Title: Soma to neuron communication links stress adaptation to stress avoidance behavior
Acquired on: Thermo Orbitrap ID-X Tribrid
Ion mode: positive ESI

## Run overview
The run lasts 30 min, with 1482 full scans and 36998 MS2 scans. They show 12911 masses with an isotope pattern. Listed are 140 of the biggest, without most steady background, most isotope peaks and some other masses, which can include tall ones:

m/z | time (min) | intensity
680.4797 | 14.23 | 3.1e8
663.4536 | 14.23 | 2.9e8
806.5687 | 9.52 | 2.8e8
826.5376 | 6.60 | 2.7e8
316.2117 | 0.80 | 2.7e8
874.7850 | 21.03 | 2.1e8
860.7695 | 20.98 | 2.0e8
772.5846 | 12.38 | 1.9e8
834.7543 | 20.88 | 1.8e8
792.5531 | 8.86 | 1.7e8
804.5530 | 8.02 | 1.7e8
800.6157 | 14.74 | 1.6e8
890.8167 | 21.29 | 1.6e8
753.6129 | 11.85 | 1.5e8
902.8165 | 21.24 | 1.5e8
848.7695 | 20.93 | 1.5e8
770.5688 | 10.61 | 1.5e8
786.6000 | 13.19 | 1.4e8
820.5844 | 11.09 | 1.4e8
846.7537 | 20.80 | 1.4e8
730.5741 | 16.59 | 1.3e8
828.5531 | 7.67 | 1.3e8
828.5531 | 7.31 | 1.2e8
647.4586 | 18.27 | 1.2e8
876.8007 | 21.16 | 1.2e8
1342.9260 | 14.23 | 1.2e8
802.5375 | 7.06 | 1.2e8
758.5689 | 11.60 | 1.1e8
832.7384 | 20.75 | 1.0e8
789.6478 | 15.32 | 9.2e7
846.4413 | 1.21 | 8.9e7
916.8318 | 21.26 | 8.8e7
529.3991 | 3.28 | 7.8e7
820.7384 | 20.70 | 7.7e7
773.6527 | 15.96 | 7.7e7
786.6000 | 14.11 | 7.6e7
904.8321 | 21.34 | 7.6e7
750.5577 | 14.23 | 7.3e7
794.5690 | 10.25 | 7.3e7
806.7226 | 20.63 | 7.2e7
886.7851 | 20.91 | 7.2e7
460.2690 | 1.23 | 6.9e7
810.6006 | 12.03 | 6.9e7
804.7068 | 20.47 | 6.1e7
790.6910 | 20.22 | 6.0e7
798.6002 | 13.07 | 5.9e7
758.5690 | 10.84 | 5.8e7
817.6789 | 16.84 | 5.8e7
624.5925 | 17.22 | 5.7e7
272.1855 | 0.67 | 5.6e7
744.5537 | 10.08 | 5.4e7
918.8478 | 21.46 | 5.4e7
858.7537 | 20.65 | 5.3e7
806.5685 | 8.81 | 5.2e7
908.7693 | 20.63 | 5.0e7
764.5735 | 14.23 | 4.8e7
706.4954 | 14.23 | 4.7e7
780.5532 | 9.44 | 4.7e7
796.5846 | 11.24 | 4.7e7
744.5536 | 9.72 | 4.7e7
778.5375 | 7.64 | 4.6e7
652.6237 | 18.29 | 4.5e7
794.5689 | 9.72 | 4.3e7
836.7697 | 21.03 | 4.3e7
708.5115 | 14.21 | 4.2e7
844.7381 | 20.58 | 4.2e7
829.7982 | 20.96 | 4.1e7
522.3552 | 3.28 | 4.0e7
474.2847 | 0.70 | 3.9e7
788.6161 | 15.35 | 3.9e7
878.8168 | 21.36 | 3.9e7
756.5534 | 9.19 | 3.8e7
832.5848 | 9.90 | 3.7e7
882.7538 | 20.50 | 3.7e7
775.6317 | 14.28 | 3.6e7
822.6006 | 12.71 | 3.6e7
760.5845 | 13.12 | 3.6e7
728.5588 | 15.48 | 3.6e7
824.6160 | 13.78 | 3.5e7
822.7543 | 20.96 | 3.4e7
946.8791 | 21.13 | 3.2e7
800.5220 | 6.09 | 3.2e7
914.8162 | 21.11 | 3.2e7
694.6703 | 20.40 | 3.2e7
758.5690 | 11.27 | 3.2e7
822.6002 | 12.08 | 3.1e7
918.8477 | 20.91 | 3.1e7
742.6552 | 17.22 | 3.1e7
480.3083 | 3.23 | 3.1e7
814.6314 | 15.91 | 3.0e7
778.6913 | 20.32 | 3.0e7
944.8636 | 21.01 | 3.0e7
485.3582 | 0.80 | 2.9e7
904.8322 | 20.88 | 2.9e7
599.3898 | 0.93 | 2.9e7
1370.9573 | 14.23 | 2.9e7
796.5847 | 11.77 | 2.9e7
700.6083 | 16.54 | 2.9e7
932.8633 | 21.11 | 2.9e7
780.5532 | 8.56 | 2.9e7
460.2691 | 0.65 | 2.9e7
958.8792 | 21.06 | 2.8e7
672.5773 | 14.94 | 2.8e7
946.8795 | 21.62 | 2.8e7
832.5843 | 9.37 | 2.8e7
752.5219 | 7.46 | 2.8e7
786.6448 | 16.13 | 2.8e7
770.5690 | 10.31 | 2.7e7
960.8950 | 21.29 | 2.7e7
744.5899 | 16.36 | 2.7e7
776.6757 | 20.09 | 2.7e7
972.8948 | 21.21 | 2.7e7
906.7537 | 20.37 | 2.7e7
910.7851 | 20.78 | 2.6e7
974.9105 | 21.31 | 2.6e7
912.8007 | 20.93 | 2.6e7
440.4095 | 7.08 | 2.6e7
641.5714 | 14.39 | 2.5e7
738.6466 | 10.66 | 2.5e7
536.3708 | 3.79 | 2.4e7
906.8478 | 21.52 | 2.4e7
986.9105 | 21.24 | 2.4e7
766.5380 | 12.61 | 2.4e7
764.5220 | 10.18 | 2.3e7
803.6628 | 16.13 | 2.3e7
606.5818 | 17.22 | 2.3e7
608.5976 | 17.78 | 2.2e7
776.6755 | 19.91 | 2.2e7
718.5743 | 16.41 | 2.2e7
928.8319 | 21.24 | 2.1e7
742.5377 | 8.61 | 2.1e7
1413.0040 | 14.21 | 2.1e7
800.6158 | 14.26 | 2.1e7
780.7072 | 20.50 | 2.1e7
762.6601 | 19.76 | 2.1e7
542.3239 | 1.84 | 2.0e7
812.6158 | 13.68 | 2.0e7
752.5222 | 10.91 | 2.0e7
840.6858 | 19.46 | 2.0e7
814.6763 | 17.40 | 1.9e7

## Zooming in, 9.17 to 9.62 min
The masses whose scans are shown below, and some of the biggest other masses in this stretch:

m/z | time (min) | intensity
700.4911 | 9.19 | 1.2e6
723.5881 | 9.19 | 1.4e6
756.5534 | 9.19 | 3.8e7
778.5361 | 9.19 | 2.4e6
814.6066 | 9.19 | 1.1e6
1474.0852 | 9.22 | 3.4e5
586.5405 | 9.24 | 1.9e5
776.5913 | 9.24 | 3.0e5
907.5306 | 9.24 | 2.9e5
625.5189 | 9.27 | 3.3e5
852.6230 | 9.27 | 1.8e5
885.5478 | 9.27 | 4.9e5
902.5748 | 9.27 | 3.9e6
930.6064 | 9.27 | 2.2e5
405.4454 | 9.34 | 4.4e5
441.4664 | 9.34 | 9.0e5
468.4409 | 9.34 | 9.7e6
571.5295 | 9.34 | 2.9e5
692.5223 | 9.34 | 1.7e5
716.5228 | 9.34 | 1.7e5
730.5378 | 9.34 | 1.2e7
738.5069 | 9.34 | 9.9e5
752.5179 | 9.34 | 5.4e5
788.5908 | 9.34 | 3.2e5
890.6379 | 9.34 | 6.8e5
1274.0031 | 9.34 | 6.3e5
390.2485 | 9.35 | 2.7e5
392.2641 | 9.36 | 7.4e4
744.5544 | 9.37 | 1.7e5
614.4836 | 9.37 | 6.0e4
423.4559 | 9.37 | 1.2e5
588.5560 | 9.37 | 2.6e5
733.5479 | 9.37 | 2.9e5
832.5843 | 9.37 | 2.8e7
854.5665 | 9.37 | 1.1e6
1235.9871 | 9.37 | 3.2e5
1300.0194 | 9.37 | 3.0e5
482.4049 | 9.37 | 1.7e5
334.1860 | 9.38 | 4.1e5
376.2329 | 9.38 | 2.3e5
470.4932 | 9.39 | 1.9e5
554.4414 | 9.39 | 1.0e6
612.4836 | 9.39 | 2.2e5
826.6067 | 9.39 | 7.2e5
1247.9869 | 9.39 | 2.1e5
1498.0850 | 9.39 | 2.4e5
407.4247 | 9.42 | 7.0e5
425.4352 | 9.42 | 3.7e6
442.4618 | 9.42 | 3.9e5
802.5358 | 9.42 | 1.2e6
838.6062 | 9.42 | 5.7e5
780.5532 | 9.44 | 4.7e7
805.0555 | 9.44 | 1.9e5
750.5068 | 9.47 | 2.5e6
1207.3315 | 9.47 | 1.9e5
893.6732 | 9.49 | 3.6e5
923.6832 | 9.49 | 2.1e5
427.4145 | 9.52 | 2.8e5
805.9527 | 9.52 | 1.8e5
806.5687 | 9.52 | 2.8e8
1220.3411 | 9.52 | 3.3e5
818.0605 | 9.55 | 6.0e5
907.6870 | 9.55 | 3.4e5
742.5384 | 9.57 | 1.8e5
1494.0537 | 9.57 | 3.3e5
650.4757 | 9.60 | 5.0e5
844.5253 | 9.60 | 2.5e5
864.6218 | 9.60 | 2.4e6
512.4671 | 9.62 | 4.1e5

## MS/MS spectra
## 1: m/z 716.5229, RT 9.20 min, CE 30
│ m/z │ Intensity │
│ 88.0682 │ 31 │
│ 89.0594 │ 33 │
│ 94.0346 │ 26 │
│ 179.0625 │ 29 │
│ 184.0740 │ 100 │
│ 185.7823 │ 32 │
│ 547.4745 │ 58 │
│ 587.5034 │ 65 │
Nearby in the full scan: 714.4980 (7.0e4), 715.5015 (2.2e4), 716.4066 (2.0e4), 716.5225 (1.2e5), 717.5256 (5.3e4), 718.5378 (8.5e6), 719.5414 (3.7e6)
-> Ion formula probably C39H75NO8P+.
Peak formulas, by exact mass: 184.0740 C5H15NO4P+; 547.4745 C38H61NO+•; 587.5034 C38H67O4+

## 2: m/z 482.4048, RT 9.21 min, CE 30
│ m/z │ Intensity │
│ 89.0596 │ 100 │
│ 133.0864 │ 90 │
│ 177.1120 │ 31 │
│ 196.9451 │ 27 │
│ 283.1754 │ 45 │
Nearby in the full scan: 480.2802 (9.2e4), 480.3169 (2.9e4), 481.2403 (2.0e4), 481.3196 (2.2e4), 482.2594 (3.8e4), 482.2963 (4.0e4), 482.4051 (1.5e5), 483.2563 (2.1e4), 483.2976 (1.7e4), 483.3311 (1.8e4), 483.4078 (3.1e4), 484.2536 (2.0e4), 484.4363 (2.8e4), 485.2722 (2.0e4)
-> Tentatively CCCCCCCCCCCCCOCCOCCOCCOCCOCCOCCO or a related isomer (C25H52O7, [M+NH4]+). Class: Organooxygen compounds.
Possible structures for C25H52O7 [M+NH4]+ (probability): CCCCCCCCCCCCCOCCOCCOCCOCCOCCOCCO: 45%; other: 55%
Peak formulas, by exact mass: 283.1754 C12H27O7+

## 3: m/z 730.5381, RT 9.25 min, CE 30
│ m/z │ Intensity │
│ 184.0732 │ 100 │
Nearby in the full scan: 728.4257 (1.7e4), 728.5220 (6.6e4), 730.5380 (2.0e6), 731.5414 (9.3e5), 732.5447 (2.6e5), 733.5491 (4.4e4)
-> The ion is C40H77NO8P+. Class: Glycerophospholipids.
Peak formulas, by exact mass: 184.0732 C5H15NO4P+

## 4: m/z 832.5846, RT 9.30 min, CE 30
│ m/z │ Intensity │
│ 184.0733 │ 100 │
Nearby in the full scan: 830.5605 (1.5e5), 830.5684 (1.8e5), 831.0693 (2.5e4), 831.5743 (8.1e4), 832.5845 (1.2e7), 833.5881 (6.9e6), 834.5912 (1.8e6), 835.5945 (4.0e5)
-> C48H83NO8P+; most likely C48H82NO8P as [M+H]+. No structure assigned.
Peak formulas, by exact mass: 184.0733 C5H15NO4P+

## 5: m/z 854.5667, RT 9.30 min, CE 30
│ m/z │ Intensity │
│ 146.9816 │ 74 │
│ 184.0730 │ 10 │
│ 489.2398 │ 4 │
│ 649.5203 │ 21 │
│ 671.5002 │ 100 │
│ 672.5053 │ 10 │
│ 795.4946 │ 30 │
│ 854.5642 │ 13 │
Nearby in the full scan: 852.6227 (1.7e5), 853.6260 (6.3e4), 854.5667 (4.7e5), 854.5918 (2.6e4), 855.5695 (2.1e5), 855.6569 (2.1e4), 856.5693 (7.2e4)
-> Appears at about the same time as scan 4, and together they fit one molecule, C48H82NO8P, as [M+H]+ there and [M+Na]+ here. So this ion is probably C48H82NNaO8P+.
Peak formulas, by exact mass: 146.9816 C2H5NaO4P+; 489.2398 C27H38O6P+; 649.5203 C46H67NO+•; 854.5642 C48H82NNaO8P+ precursor

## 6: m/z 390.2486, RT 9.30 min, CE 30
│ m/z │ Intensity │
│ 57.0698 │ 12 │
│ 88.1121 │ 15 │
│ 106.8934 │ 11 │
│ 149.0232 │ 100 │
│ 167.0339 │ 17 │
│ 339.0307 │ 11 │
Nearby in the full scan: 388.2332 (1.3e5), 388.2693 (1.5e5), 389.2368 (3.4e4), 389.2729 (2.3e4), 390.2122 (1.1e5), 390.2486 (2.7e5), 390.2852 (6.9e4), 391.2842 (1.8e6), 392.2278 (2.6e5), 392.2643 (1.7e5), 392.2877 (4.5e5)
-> Low-mass fragments fit 88.1121 C5H14N+, 57.0698 C4H9+.

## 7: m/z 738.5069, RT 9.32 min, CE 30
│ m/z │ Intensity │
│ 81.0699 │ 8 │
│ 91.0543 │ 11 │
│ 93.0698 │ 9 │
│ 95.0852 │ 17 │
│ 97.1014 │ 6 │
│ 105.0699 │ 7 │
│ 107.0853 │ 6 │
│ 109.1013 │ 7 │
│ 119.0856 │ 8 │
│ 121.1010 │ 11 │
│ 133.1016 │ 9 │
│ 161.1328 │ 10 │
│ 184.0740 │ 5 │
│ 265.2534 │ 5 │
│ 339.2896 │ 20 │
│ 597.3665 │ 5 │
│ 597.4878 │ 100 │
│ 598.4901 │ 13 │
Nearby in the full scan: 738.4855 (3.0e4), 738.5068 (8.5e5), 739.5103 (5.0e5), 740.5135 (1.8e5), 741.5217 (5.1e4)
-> Fragments are those of a phosphatidylethanolamine. Mass fits PE 36:5, C41H72NO8P, as [M+H]+. Only the total of carbons and double bonds is known.
Peak formulas, by exact mass: 81.0699 C6H9+; 91.0543 C7H7+; 93.0698 C7H9+; 95.0852 C7H11+; 97.1014 C7H13+; 105.0699 C8H9+; 107.0853 C8H11+; 109.1013 C8H13+; 119.0856 C9H11+; 121.1010 C9H13+; 133.1016 C10H13+; 161.1328 C12H17+; 339.2896 C21H39O3+; 597.4878 C39H65O4+

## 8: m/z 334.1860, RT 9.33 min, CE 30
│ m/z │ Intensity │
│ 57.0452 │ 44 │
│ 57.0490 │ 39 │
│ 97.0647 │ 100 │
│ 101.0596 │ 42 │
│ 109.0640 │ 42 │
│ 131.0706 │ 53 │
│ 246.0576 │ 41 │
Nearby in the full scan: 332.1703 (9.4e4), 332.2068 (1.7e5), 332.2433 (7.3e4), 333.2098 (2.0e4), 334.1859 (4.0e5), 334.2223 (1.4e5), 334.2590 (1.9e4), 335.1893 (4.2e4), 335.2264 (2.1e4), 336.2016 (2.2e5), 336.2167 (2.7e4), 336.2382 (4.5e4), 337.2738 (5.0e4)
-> Ion formula probably C15H28NO7+. A better scan would help confirm this.
Peak formulas, by exact mass: 97.0647 C6H9O+; 101.0596 C5H9O2+; 109.0640 C7H9O+; 131.0706 C6H11O3+

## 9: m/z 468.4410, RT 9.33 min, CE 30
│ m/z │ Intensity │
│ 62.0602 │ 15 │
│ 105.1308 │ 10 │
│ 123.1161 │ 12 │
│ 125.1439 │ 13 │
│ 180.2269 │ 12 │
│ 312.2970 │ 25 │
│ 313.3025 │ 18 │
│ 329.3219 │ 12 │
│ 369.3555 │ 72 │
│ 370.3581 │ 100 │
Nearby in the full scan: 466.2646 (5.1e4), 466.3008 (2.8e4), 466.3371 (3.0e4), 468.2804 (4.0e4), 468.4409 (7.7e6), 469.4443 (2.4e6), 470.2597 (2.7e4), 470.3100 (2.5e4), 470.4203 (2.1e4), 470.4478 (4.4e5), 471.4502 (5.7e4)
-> Ion formula probably C29H58NO3+. Much of the strong signal is not assigned to this ion.

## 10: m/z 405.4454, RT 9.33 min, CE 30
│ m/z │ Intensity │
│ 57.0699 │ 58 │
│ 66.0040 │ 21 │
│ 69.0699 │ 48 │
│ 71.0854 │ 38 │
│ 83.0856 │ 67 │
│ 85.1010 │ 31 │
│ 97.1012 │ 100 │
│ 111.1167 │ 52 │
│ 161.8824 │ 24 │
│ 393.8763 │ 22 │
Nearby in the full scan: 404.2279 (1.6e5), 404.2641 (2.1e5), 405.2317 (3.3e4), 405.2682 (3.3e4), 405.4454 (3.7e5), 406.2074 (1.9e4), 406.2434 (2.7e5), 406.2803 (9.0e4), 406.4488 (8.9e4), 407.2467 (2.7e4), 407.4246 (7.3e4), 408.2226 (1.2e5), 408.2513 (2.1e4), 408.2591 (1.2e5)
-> Ion formula probably C29H57+. A better scan would help confirm this.
Peak formulas, by exact mass: 57.0699 C4H9+; 69.0699 C5H9+; 71.0854 C5H11+; 83.0856 C6H11+; 85.1010 C6H13+; 97.1012 C7H13+; 111.1167 C8H15+

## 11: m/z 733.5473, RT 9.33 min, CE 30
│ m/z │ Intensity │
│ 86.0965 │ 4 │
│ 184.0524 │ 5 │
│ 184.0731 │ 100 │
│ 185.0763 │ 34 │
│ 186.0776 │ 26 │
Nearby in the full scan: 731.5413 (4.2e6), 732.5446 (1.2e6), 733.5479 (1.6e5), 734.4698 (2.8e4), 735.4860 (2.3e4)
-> Ion formula probably C39H78N2O8P+. This ion alone may not settle the call.
Peak formulas, by exact mass: 86.0965 C5H12N+; 184.0731 C5H15NO4P+

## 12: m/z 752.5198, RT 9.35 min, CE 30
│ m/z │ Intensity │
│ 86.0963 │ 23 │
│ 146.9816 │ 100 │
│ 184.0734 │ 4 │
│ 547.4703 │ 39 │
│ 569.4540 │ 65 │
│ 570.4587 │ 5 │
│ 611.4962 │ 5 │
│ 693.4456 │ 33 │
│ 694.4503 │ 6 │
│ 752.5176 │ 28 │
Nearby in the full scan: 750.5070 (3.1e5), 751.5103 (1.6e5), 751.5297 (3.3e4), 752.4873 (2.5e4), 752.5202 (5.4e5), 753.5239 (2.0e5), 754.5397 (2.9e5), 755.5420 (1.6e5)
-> C40H76NNaO8P+; most likely C40H76NO8P as [M+Na]+. No structure assigned. Class: Glycerophospholipids.
Peak formulas, by exact mass: 86.0963 C5H12N+; 146.9816 C2H5NaO4P+; 693.4456 C37H67NaO8P+; 752.5176 C40H76NNaO8P+ precursor

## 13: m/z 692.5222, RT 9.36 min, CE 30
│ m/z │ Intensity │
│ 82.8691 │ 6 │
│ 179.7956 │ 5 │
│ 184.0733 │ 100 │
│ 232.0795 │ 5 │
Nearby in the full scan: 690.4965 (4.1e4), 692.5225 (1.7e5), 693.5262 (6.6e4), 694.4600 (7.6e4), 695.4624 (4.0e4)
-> Probably PC 29:0, C37H74NO8P, as [M+H]+.
Peak formulas, by exact mass: 184.0733 C5H15NO4P+

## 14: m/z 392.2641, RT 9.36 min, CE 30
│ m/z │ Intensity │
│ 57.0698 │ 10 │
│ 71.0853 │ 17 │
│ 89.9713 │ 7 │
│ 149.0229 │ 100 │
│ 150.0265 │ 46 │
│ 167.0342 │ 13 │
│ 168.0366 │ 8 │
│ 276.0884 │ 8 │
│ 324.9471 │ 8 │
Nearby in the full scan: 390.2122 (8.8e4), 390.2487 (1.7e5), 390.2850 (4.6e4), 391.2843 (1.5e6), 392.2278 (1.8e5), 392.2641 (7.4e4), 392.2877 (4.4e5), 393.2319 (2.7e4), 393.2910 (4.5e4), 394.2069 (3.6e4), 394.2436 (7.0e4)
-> Low-mass fragments fit 71.0853 C5H11+, 57.0698 C4H9+. The spectrum may be mixed.

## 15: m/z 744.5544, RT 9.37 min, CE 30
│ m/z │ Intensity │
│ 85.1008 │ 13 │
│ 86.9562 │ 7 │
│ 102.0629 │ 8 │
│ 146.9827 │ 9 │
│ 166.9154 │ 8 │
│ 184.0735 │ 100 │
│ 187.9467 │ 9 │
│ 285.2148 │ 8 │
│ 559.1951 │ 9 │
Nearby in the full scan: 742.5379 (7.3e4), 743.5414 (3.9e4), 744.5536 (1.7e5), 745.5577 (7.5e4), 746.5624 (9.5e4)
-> C41H79NO8P+; most likely C41H78NO8P as [M+H]+. No structure assigned. Class: Glycerophospholipids.
Peak formulas, by exact mass: 85.1008 C6H13+; 184.0735 C5H15NO4P+

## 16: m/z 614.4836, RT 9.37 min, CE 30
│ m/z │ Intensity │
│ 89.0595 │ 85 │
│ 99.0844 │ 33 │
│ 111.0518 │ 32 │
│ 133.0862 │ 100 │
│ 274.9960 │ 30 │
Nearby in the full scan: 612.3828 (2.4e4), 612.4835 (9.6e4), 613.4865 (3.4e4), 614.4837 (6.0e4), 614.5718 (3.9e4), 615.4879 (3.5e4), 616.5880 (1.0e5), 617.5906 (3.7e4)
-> C31H68NO10+; most likely C31H64O10 as [M+NH4]+. No structure assigned.
Possible structures for C31H64O10 [M+NH4]+ (probability): CCCCCCCCCCCCCOCCOCCOCCOCCOCCOCCOCCOCCOCCO: 24%; other: 76%
Peak formulas, by exact mass: 89.0595 C4H9O2+; 133.0862 C6H13O3+

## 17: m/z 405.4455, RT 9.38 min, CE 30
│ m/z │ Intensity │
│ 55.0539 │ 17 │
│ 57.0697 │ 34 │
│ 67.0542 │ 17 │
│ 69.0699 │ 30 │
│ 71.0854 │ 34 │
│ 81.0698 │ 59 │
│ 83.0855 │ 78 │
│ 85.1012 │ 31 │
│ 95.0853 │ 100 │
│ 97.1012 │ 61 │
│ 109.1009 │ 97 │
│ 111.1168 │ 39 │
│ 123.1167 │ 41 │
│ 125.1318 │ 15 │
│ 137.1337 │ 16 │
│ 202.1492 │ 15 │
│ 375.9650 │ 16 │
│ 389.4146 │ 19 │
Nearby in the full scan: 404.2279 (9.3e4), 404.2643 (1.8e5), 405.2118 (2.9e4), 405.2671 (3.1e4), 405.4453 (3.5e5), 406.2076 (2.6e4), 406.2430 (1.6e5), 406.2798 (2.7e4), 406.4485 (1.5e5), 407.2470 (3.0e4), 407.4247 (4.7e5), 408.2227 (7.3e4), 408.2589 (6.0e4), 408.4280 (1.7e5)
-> Ion formula probably C29H57+.
Peak formulas, by exact mass: 55.0539 C4H7+; 57.0697 C4H9+; 67.0542 C5H7+; 69.0699 C5H9+; 71.0854 C5H11+; 81.0698 C6H9+; 83.0855 C6H11+; 85.1012 C6H13+; 95.0853 C7H11+; 97.1012 C7H13+; 109.1009 C8H13+; 111.1168 C8H15+; 123.1167 C9H15+; 125.1318 C9H17+; 389.4146 C28H53+

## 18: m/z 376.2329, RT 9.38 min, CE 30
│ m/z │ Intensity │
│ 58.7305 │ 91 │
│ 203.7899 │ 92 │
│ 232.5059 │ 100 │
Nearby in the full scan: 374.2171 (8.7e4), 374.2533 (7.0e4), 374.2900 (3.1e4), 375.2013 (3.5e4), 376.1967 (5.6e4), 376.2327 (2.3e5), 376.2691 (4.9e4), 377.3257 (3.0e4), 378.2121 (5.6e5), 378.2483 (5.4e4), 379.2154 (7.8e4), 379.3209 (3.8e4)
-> Ion formula probably C18H34NO7+. A better scan would help confirm this. Much of the strong signal is not assigned to this ion.

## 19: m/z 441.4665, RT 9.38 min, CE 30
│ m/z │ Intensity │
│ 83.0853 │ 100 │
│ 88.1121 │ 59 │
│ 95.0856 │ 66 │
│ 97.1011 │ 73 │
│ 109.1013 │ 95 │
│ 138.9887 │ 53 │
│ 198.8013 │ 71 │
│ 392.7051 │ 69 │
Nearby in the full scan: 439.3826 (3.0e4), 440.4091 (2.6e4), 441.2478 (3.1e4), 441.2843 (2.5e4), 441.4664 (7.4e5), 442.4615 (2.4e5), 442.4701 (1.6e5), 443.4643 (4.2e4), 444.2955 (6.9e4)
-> C29H61O2+; most likely C29H60O2 as [M+H]+. No structure assigned. A better scan would help confirm this.
Possible structures for C29H60O2 [M+H]+ (probability): nonacosane-1,10-diol, CCCCCCCCCCCCCCCCCCCC(O)CCCCCCCCCO: 11%; nonacosane-1,5-diol, CCCCCCCCCCCCCCCCCCCCCCCCC(O)CCCCO: 4%; nonacosane-14,16-diol, CCCCCCCCCCCCCC(O)CC(O)CCCCCCCCCCCCC: 4%; Erythro-6,8-nonacosanediol, CCCCCCCCCCCCCCCCCCCCCC(O)CC(O)CCCCC: 4%; nonacosane-1,18-diol, CCCCCCCCCCCC(O)CCCCCCCCCCCCCCCCCO: 3%; other: 74%
Peak formulas, by exact mass: 83.0853 C6H11+; 95.0856 C7H11+; 97.1011 C7H13+; 109.1013 C8H13+

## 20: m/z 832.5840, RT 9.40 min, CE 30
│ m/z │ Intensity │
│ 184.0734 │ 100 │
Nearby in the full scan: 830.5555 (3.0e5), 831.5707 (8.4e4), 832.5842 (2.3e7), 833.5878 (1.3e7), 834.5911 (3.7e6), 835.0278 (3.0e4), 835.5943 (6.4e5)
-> C48H83NO8P+; most likely C48H82NO8P as [M+H]+. No structure assigned. Class: Glycerophospholipids.
Peak formulas, by exact mass: 184.0734 C5H15NO4P+

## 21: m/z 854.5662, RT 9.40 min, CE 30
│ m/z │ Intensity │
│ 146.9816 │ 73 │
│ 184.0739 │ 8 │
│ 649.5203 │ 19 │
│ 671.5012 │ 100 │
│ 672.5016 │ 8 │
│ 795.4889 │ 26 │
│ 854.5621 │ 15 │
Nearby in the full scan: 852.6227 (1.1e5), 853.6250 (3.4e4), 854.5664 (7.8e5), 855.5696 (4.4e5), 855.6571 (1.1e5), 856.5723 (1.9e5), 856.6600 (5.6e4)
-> Appears at about the same time as scan 4, and together they fit one molecule, C48H82NO8P, as [M+H]+ there and [M+Na]+ here. So this ion is probably C48H82NNaO8P+.
Peak formulas, by exact mass: 146.9816 C2H5NaO4P+; 184.0739 C5H15NO4P+; 649.5203 C46H67NO+•; 854.5621 C48H82NNaO8P+ precursor

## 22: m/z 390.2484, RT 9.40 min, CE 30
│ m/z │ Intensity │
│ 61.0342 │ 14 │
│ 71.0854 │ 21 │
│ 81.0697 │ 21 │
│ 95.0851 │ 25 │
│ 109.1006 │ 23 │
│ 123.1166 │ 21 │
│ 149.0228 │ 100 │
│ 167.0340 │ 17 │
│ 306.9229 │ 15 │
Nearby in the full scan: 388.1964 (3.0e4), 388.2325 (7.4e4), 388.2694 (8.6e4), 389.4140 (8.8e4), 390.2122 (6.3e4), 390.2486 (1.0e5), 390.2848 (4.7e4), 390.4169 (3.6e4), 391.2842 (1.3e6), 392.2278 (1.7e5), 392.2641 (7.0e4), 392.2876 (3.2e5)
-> Ion formula probably C19H36NO7+. The call may need more than this one scan. The spectrum may be mixed.
Peak formulas, by exact mass: 71.0854 C5H11+; 81.0697 C6H9+; 95.0851 C7H11+; 109.1006 C8H13+; 123.1166 C9H15+; 149.0228 C8H5O3+; 167.0340 C8H7O4+

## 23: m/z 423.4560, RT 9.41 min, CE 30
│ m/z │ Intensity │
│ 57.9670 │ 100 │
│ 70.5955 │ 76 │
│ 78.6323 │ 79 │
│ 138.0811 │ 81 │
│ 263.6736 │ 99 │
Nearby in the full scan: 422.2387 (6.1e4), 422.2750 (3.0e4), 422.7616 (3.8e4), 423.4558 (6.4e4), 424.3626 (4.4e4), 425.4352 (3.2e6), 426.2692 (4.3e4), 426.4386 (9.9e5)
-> Ion formula probably C29H59O+. This ion alone may not settle the call. Much of the strong signal is not assigned to this ion.

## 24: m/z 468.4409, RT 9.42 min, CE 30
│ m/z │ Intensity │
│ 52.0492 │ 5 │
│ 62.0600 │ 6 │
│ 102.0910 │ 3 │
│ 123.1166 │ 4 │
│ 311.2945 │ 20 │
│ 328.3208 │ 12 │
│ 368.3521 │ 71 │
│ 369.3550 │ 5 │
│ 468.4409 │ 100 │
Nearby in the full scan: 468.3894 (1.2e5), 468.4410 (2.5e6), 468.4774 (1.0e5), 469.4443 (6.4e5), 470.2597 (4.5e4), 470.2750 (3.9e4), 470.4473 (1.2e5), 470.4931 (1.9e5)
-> [M+H]+ of C29H57NO3; probably CCCCCCCCCCCCCCCCCC(=O)OCCN1C(C)(C)CC(O)CC1(C)C or a near isomer.
Peak formulas, by exact mass: 62.0600 C2H8NO+; 102.0910 C5H12NO+; 123.1166 C9H15+; 311.2945 C20H39O2+; 328.3208 C20H42NO2+; 368.3521 C23H46NO2+; 468.4409 C29H58NO3+ precursor

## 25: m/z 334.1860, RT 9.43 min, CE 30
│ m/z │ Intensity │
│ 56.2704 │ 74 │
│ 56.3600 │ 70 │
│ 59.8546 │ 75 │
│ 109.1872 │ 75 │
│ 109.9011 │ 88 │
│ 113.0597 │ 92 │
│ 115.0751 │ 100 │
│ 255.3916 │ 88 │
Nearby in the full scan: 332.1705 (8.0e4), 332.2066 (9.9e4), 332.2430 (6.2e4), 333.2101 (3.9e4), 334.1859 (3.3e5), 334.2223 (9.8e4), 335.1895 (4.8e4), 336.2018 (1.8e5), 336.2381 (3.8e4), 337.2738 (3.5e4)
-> Ion formula probably C15H28NO7+. Much of the strong signal is not assigned to this ion.

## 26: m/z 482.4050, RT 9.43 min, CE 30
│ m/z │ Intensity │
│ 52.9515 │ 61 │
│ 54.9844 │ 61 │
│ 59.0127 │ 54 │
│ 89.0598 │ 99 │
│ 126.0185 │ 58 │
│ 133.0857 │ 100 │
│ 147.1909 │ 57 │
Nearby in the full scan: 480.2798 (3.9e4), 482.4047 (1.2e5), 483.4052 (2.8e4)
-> C25H56NO7+; most likely C25H52O7 as [M+NH4]+. No structure assigned. Class: Organooxygen compounds. A better scan would help confirm this.
Peak formulas, by exact mass: 59.0127 C2H3O2+

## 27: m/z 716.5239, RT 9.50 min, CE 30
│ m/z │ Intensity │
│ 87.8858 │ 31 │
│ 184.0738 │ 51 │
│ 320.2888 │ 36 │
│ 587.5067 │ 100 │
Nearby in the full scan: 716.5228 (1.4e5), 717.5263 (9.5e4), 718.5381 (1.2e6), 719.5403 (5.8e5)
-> Ion formula probably C39H75NO8P+. A better scan would help confirm this.

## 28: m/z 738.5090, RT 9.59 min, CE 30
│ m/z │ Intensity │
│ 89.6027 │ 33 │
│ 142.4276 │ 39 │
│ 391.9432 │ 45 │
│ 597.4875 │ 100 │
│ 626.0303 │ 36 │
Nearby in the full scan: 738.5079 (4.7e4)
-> The ion is C41H73NO8P+. A better scan would help confirm this. Much of the strong signal is not assigned to this ion.

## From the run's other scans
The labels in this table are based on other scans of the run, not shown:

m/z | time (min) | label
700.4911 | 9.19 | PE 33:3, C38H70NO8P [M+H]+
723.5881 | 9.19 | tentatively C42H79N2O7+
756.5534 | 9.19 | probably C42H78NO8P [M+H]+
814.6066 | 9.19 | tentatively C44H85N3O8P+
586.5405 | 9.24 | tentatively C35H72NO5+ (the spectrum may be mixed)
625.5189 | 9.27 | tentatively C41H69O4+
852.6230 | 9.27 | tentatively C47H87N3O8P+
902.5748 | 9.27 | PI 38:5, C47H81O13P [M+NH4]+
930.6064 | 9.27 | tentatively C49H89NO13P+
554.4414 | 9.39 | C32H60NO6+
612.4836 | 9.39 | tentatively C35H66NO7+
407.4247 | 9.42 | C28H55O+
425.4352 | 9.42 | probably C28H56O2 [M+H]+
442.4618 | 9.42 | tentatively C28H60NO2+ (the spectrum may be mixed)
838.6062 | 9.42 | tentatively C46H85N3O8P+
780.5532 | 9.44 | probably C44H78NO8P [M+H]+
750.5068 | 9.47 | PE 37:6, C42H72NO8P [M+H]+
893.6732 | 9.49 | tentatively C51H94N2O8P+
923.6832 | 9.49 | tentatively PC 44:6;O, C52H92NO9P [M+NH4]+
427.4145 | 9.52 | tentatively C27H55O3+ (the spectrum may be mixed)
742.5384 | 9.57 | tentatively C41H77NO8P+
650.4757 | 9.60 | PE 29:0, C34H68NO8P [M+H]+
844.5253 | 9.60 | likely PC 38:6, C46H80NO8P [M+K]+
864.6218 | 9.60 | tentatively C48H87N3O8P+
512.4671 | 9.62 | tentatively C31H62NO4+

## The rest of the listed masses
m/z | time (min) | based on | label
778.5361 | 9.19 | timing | probably [M+Na]+ of the molecule that gives 756.5534 (C42H78NO8P)
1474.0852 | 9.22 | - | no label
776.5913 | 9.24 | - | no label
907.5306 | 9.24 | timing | probably [M+Na]+ of the molecule that gives 902.5748 (PI 38:5)
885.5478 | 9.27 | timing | probably [M+H]+ of the molecule that gives 902.5748 (PI 38:5)
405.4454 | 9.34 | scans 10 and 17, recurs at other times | tentatively C29H57+ (perhaps background, or a peak's tail)
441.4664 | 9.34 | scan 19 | probably C29H60O2 [M+H]+
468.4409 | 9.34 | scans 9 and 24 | likely CCCCCCCCCCCCCCCCCC(=O)OCCN1C(C)(C)CC(O)CC1(C)C or an isomer, C29H57NO3 [M+H]+, usually a lab contaminant
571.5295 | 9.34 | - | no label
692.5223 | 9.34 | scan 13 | likely PC 29:0, C37H74NO8P [M+H]+
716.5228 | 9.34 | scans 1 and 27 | tentatively C39H75NO8P+
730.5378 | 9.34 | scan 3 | C40H77NO8P+
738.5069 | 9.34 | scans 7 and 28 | PE 36:5, C41H72NO8P [M+H]+
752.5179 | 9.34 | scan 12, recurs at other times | probably C40H76NO8P [M+Na]+ (perhaps background, or a peak's tail)
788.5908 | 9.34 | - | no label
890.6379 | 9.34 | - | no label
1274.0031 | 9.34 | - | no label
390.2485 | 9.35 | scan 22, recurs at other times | tentatively C19H36NO7+ (the spectrum may be mixed) (perhaps background, or a peak's tail)
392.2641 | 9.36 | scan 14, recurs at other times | no label (perhaps background, or a peak's tail)
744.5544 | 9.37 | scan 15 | probably C41H78NO8P [M+H]+
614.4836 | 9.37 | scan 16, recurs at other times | probably C31H64O10 [M+NH4]+ (perhaps background, or a peak's tail)
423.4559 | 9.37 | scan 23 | tentatively C29H59O+ (the spectrum may be mixed)
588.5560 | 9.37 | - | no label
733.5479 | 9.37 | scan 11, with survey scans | probably an isotope peak of 730.5378, and not the ion that its scan alone suggests
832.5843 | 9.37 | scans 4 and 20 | probably C48H82NO8P [M+H]+
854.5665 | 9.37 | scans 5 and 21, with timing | probably [M+Na]+ of the molecule that gives 832.5843 (C48H82NO8P)
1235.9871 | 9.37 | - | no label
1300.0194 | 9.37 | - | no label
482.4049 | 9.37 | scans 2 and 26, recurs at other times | tentatively CCCCCCCCCCCCCOCCOCCOCCOCCOCCOCCO or an isomer, C25H52O7 [M+NH4]+, usually a lab contaminant (perhaps background, or a peak's tail)
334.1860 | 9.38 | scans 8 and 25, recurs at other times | tentatively C15H28NO7+ (perhaps background, or a peak's tail)
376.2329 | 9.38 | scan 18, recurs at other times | tentatively C18H34NO7+ (the spectrum may be mixed) (perhaps background, or a peak's tail)
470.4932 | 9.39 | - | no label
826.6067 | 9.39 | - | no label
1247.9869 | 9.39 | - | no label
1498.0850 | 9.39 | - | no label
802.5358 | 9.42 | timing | probably [M+Na]+ of the molecule that gives 780.5532 (C44H78NO8P)
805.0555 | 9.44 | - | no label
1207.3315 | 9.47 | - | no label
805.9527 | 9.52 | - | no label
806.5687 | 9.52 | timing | probably [M+H]+ of the molecule that gives 844.5253 (likely PC 38:6)
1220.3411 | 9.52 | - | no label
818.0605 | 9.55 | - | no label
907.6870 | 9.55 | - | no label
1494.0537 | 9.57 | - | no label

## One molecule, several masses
- At 9.19 min, 2 masses probably come from one molecule, C42H78NO8P: 756.5534 [M+H]+ and 778.5361 [M+Na]+.
- At 9.27 min, 3 masses probably come from one molecule, PI 38:5 (C47H81O13P): 902.5748 [M+NH4]+, 885.5478 [M+H]+ and 907.5306 [M+Na]+.
- At 9.37 min, 2 masses probably come from one molecule, C48H82NO8P: 832.5843 [M+H]+ and 854.5665 [M+Na]+.
- At 9.44 min, 2 masses probably come from one molecule, C44H78NO8P: 780.5532 [M+H]+ and 802.5358 [M+Na]+.
- At 9.60 min, 2 masses probably come from one molecule, likely PC 38:6 (C46H80NO8P): 844.5253 [M+K]+ and 806.5687 [M+H]+.